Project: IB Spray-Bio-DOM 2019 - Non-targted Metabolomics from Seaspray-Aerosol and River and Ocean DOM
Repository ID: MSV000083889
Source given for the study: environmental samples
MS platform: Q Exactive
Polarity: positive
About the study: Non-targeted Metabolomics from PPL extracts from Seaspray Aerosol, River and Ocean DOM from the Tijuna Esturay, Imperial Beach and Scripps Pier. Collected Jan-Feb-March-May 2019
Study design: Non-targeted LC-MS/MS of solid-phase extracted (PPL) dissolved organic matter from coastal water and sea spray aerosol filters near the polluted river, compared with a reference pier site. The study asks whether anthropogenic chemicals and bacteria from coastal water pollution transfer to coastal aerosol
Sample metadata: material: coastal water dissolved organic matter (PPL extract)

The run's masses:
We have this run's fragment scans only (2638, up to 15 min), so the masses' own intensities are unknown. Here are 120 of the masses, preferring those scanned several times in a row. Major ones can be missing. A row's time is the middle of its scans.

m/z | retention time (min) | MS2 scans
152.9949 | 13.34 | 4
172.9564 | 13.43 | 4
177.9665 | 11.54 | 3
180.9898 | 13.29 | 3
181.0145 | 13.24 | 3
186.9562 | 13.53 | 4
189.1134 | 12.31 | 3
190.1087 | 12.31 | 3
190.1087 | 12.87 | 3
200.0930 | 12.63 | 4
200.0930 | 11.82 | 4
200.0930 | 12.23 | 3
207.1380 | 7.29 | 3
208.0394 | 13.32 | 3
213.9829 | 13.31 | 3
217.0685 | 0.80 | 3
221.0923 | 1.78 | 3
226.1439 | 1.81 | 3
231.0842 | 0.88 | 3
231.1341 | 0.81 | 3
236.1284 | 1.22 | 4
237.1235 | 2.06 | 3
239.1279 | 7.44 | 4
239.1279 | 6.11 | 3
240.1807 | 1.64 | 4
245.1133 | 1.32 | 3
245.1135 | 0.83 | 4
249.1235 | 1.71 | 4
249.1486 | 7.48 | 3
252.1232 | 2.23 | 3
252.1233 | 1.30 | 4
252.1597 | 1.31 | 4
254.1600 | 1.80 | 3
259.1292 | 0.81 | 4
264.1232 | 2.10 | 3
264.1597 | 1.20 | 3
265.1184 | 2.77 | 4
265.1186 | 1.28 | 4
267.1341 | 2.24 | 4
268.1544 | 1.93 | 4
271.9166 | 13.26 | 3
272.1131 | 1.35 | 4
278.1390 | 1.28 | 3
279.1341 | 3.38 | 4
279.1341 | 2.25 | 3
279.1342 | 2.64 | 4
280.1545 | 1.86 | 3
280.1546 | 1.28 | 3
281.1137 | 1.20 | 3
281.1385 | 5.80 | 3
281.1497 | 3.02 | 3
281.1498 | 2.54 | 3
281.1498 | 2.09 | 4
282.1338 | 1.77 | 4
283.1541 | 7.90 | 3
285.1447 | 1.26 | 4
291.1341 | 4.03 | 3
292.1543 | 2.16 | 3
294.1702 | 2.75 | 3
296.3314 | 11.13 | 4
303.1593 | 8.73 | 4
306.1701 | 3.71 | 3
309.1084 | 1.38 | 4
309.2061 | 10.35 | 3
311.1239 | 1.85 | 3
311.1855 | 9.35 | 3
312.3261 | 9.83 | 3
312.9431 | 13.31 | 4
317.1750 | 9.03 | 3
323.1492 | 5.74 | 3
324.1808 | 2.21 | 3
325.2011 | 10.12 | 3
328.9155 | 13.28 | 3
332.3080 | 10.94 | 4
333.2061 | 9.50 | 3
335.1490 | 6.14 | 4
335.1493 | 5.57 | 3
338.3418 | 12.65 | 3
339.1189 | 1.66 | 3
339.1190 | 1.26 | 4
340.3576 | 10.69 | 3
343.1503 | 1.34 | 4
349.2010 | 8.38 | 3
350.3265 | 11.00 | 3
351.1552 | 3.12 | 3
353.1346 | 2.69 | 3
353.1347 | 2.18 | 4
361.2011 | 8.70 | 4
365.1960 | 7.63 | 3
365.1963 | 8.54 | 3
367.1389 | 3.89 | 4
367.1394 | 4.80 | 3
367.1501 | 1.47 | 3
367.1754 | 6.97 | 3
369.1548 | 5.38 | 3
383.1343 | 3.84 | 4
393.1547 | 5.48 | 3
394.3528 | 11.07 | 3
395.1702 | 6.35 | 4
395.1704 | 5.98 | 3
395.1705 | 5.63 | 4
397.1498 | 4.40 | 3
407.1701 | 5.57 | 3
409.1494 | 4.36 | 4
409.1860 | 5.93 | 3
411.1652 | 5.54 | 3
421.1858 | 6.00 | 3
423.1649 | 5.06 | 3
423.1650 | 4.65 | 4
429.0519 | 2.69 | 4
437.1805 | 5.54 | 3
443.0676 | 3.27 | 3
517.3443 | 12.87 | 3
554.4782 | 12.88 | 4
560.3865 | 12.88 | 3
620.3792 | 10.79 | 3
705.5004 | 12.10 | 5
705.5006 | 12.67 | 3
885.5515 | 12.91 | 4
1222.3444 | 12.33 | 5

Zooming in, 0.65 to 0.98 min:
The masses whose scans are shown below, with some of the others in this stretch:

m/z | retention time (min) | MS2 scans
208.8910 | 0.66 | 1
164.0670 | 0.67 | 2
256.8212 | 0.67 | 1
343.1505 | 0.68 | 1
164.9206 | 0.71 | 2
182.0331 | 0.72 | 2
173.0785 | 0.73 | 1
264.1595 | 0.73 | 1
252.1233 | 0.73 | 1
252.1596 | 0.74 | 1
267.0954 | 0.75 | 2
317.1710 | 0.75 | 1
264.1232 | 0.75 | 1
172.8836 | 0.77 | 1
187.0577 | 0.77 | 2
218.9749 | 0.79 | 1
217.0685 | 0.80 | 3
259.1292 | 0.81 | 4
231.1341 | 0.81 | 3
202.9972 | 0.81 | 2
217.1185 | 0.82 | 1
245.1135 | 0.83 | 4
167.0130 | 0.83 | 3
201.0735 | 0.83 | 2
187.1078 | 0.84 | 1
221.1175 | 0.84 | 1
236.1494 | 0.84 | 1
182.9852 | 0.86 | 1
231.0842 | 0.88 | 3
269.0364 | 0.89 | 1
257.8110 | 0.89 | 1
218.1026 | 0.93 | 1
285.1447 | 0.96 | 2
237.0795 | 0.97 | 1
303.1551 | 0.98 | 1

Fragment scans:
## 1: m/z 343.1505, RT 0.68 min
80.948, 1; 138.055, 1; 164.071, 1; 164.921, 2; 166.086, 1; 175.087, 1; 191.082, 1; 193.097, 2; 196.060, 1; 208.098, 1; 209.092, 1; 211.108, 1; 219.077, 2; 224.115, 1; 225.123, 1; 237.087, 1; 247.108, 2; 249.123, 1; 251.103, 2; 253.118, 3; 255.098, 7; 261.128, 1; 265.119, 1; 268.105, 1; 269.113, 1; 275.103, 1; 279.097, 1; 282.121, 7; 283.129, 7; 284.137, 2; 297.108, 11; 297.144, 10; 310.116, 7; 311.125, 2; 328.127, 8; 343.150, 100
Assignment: Ion C15H23N2O7+, likely [M+H]+ of C15H22N2O7; structure open. Likely class: Carboxylic acids and derivatives.
Peak formulas, by exact mass:
343.150 C15H23N2O7+ precursor
328.127 C14H20N2O7+•
311.125 C14H19N2O6+ loss of CH4O
310.116 C14H18N2O6+•
297.144 C14H21N2O5+ loss of CH2O2
297.108 C13H17N2O6+ loss of C2H6O
284.137 C13H20N2O5+•
283.129 C13H19N2O5+ loss of C2H4O2
282.121 C13H18N2O5+•
279.097 C13H15N2O5+
275.103 C14H15N2O4+
269.113 C12H17N2O5+ loss of C3H6O2
265.119 C13H17N2O4+ loss of C2H6O3
255.098 C11H15N2O5+ loss of C4H8O2
253.118 C12H17N2O4+ loss of C3H6O3
251.103 C12H15N2O4+ loss of C3H8O3
249.123 C13H17N2O3+ loss of C2H6O4
247.108 C13H15N2O3+
237.087 C11H13N2O4+
225.123 C11H17N2O3+
211.108 C10H15N2O3+
209.092 C10H13N2O3+
208.098 C11H14NO3+
196.060 C9H10NO4+
193.097 C10H13N2O2+
191.082 C10H11N2O2+
175.087 C10H11N2O+
166.086 C9H12NO2+
164.071 C9H10NO2+
138.055 C7H8NO2+

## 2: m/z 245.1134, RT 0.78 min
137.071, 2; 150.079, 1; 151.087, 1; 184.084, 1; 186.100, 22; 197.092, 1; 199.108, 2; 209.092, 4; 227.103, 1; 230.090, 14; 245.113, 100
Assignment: Composition C10H17N2O5+; not identified further. Likely class: Carboxylic acids and derivatives.
Peak formulas, by exact mass:
245.113 C10H17N2O5+ precursor
230.090 C9H14N2O5+•
227.103 C10H15N2O4+ loss of H2O
209.092 C10H13N2O3+ loss of 2 H2O
199.108 C9H15N2O3+ loss of CH2O2
197.092 C9H13N2O3+ loss of CH4O2
151.087 C8H11N2O+ loss of C2H6O4
137.071 C7H9N2O+

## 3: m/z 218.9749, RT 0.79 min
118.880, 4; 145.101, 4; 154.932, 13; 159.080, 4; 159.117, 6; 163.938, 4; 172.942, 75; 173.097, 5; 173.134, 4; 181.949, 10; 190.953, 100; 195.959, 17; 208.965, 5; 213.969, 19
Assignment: Likely inorganic or metal-containing ion.

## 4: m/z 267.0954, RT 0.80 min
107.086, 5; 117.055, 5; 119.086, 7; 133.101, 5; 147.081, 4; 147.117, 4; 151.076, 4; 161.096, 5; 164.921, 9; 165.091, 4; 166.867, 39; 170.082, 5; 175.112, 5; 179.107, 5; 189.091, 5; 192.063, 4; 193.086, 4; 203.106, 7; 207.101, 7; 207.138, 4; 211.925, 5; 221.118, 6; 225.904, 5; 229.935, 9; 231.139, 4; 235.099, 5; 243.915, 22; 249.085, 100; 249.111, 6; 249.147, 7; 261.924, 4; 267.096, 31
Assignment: Ion formula probably C10H16N2NaO5+.
Peak formulas, by exact mass:
267.096 C10H16N2NaO5+ precursor
249.085 C10H14N2NaO4+ loss of H2O
192.063 C8H11NNaO3+ loss of C2H5NO2
170.082 C8H12NO3+ loss of C2H4NNaO2
151.076 C9H11O2+
133.101 C10H13+
119.086 C9H11+
117.055 C5H9O3+
107.086 C8H11+

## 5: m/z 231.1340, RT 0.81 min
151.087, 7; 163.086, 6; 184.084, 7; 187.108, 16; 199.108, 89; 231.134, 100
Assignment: Ion C10H19N2O4+, likely [M+H]+ of C10H18N2O4; structure open.
Peak formulas, by exact mass:
231.134 C10H19N2O4+ precursor
199.108 C9H15N2O3+ loss of CH4O
187.108 C8H15N2O3+ loss of C2H4O
163.086 C9H11N2O+
151.087 C8H11N2O+
Chance of each structure for C10H18N2O4 [M+H]+:
COC1=C(NCCO)CC(O)(CO)CC1=N (in silico), p=0.21
none of these, p=0.79

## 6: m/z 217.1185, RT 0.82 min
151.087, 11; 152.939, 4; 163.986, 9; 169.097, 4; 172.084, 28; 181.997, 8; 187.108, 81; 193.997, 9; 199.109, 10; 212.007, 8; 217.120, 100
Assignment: Precursor loses H2O to 199.109, CH2O to 187.108. Tentative formulas, best first: C9H17N2O4+, score 0.75. The first would be C9H16N2O4 as [M+H]+. If C9H17N2O4+: fragments: 199.109 C9H15N2O3+, 187.108 C8H15N2O3+, 169.097 C8H13N2O2+, 151.087 C8H11N2O+. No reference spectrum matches.

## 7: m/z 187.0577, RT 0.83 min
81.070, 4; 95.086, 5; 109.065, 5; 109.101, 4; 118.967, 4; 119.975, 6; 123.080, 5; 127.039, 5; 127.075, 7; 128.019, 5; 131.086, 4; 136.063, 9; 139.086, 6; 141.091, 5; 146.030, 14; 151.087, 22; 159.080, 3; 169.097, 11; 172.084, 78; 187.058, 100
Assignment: Ion formula probably C6H12NaO5+.

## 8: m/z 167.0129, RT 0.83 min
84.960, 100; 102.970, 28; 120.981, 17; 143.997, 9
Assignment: Likely inorganic or metal-containing ion.

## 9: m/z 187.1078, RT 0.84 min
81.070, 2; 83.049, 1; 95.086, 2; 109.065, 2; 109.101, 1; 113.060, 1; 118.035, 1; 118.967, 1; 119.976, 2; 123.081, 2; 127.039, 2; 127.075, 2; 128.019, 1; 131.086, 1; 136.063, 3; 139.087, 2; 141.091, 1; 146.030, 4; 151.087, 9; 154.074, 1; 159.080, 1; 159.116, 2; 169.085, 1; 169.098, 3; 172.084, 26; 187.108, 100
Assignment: Composition C8H15N2O3+; not identified further. Possibly formed in the source.
Peak formulas, by exact mass:
187.108 C8H15N2O3+ precursor
169.098 C8H13N2O2+ loss of H2O
151.087 C8H11N2O+ loss of 2 H2O
139.087 C7H11N2O+ loss of CH4O2
127.075 C7H11O2+ loss of CH4N2O
127.039 C6H7O3+ loss of C2H8N2
113.060 C6H9O2+ loss of C2H6N2O
109.065 C7H9O+ loss of CH6N2O2
95.086 C7H11+ loss of CH4N2O3
83.049 C5H7O+
81.070 C6H9+

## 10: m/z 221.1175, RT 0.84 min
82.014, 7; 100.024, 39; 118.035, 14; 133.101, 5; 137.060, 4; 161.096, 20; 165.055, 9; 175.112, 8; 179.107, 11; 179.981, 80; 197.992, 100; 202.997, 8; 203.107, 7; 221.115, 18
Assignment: Ion formula probably C13H17O3+. Much of the strong signal is not assigned to this ion.

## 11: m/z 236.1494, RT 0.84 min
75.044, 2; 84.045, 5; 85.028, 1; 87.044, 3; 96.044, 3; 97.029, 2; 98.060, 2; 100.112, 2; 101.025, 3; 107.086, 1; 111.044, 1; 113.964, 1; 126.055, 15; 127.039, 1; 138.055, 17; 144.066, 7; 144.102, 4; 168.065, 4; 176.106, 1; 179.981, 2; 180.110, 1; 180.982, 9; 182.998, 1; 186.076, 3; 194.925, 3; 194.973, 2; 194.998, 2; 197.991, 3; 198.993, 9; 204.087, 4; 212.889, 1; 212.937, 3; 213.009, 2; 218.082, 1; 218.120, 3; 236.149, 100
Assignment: Ion formula probably C10H22NO5+. This ion alone may not settle the call.

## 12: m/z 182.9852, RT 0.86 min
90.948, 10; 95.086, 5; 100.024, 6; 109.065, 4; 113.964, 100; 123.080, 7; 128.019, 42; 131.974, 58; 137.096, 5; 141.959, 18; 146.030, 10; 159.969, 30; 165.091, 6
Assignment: Reads as iron adduct ion (FeC5H7N2O2+). This scan alone may not settle the call.

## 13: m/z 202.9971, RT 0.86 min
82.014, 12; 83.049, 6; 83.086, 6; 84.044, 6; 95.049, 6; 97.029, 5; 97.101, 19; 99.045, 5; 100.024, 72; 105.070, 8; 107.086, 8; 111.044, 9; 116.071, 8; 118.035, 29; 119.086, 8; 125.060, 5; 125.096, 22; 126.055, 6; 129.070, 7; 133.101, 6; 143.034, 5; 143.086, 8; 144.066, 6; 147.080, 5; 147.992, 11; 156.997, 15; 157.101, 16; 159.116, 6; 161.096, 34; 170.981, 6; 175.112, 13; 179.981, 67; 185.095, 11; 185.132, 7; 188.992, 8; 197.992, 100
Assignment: Formula: undetermined. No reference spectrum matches.

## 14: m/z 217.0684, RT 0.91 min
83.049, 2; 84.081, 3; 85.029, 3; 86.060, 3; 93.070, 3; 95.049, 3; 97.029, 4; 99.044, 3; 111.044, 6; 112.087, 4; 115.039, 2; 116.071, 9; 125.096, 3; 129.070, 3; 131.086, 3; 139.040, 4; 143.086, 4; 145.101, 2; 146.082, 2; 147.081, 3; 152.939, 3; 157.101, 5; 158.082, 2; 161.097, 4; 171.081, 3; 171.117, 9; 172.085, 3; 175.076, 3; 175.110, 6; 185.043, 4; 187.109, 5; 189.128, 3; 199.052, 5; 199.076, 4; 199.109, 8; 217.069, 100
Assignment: Precursor loses CH4O to 185.043. Fragments with one fitting formula: 157.101 C12H13+, 145.101 C11H13+, 131.086 C10H11+, 129.070 C10H9+, 93.070 C7H9+, 86.060 C4H8NO+. Formula: undetermined. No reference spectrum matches.

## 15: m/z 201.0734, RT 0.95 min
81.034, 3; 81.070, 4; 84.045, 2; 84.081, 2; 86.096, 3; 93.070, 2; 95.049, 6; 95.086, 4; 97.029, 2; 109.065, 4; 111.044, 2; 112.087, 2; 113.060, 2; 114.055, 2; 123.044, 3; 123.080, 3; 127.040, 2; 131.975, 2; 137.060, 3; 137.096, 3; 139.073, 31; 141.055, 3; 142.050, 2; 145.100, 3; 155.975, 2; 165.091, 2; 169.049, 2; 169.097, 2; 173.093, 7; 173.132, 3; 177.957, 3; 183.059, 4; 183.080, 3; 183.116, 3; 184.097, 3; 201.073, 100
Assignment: Ion C7H14NaO5+, likely [M+Na]+ of C7H14O5; structure open.
Peak formulas, by exact mass:
201.073 C7H14NaO5+ precursor
141.055 C7H9O3+
139.073 C6H12NaO2+ loss of CH2O3
127.040 C6H7O3+
123.044 C7H7O2+
113.060 C6H9O2+
111.044 C6H7O2+
109.065 C7H9O+
97.029 C5H5O2+
95.049 C6H7O+
93.070 C7H9+
81.070 C6H9+
81.034 C5H5O+

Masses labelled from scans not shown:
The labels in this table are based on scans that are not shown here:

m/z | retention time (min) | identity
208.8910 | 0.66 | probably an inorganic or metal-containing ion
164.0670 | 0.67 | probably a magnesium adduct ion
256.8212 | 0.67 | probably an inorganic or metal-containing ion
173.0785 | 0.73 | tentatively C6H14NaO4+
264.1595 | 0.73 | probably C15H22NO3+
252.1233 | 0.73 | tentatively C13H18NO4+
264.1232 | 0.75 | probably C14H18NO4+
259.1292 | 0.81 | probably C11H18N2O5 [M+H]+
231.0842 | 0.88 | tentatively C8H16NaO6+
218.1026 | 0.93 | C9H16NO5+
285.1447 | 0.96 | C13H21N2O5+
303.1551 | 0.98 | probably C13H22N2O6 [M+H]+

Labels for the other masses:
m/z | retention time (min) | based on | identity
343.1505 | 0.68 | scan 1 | probably C15H22N2O7 [M+H]+
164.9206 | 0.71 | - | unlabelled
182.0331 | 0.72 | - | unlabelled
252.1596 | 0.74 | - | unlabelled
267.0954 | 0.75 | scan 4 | tentatively C10H16N2NaO5+
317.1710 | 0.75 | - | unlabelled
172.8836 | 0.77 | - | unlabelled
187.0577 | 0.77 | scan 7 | tentatively C6H12NaO5+
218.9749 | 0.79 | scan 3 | probably an inorganic or metal-containing ion
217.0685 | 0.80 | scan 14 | unlabelled
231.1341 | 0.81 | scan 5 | probably C10H18N2O4 [M+H]+
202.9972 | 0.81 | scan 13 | unlabelled
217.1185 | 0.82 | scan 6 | unlabelled
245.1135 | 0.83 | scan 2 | C10H17N2O5+
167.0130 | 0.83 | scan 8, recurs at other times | probably an inorganic or metal-containing ion (perhaps background, or a peak's tail)
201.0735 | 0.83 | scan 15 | probably C7H14O5 [M+Na]+
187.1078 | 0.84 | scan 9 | C8H15N2O3+
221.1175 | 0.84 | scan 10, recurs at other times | tentatively C13H17O3+ (the spectrum may be mixed) (perhaps background, or a peak's tail)
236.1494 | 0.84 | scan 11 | tentatively C10H22NO5+
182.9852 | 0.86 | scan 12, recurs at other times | probably an iron adduct ion (perhaps background, or a peak's tail)
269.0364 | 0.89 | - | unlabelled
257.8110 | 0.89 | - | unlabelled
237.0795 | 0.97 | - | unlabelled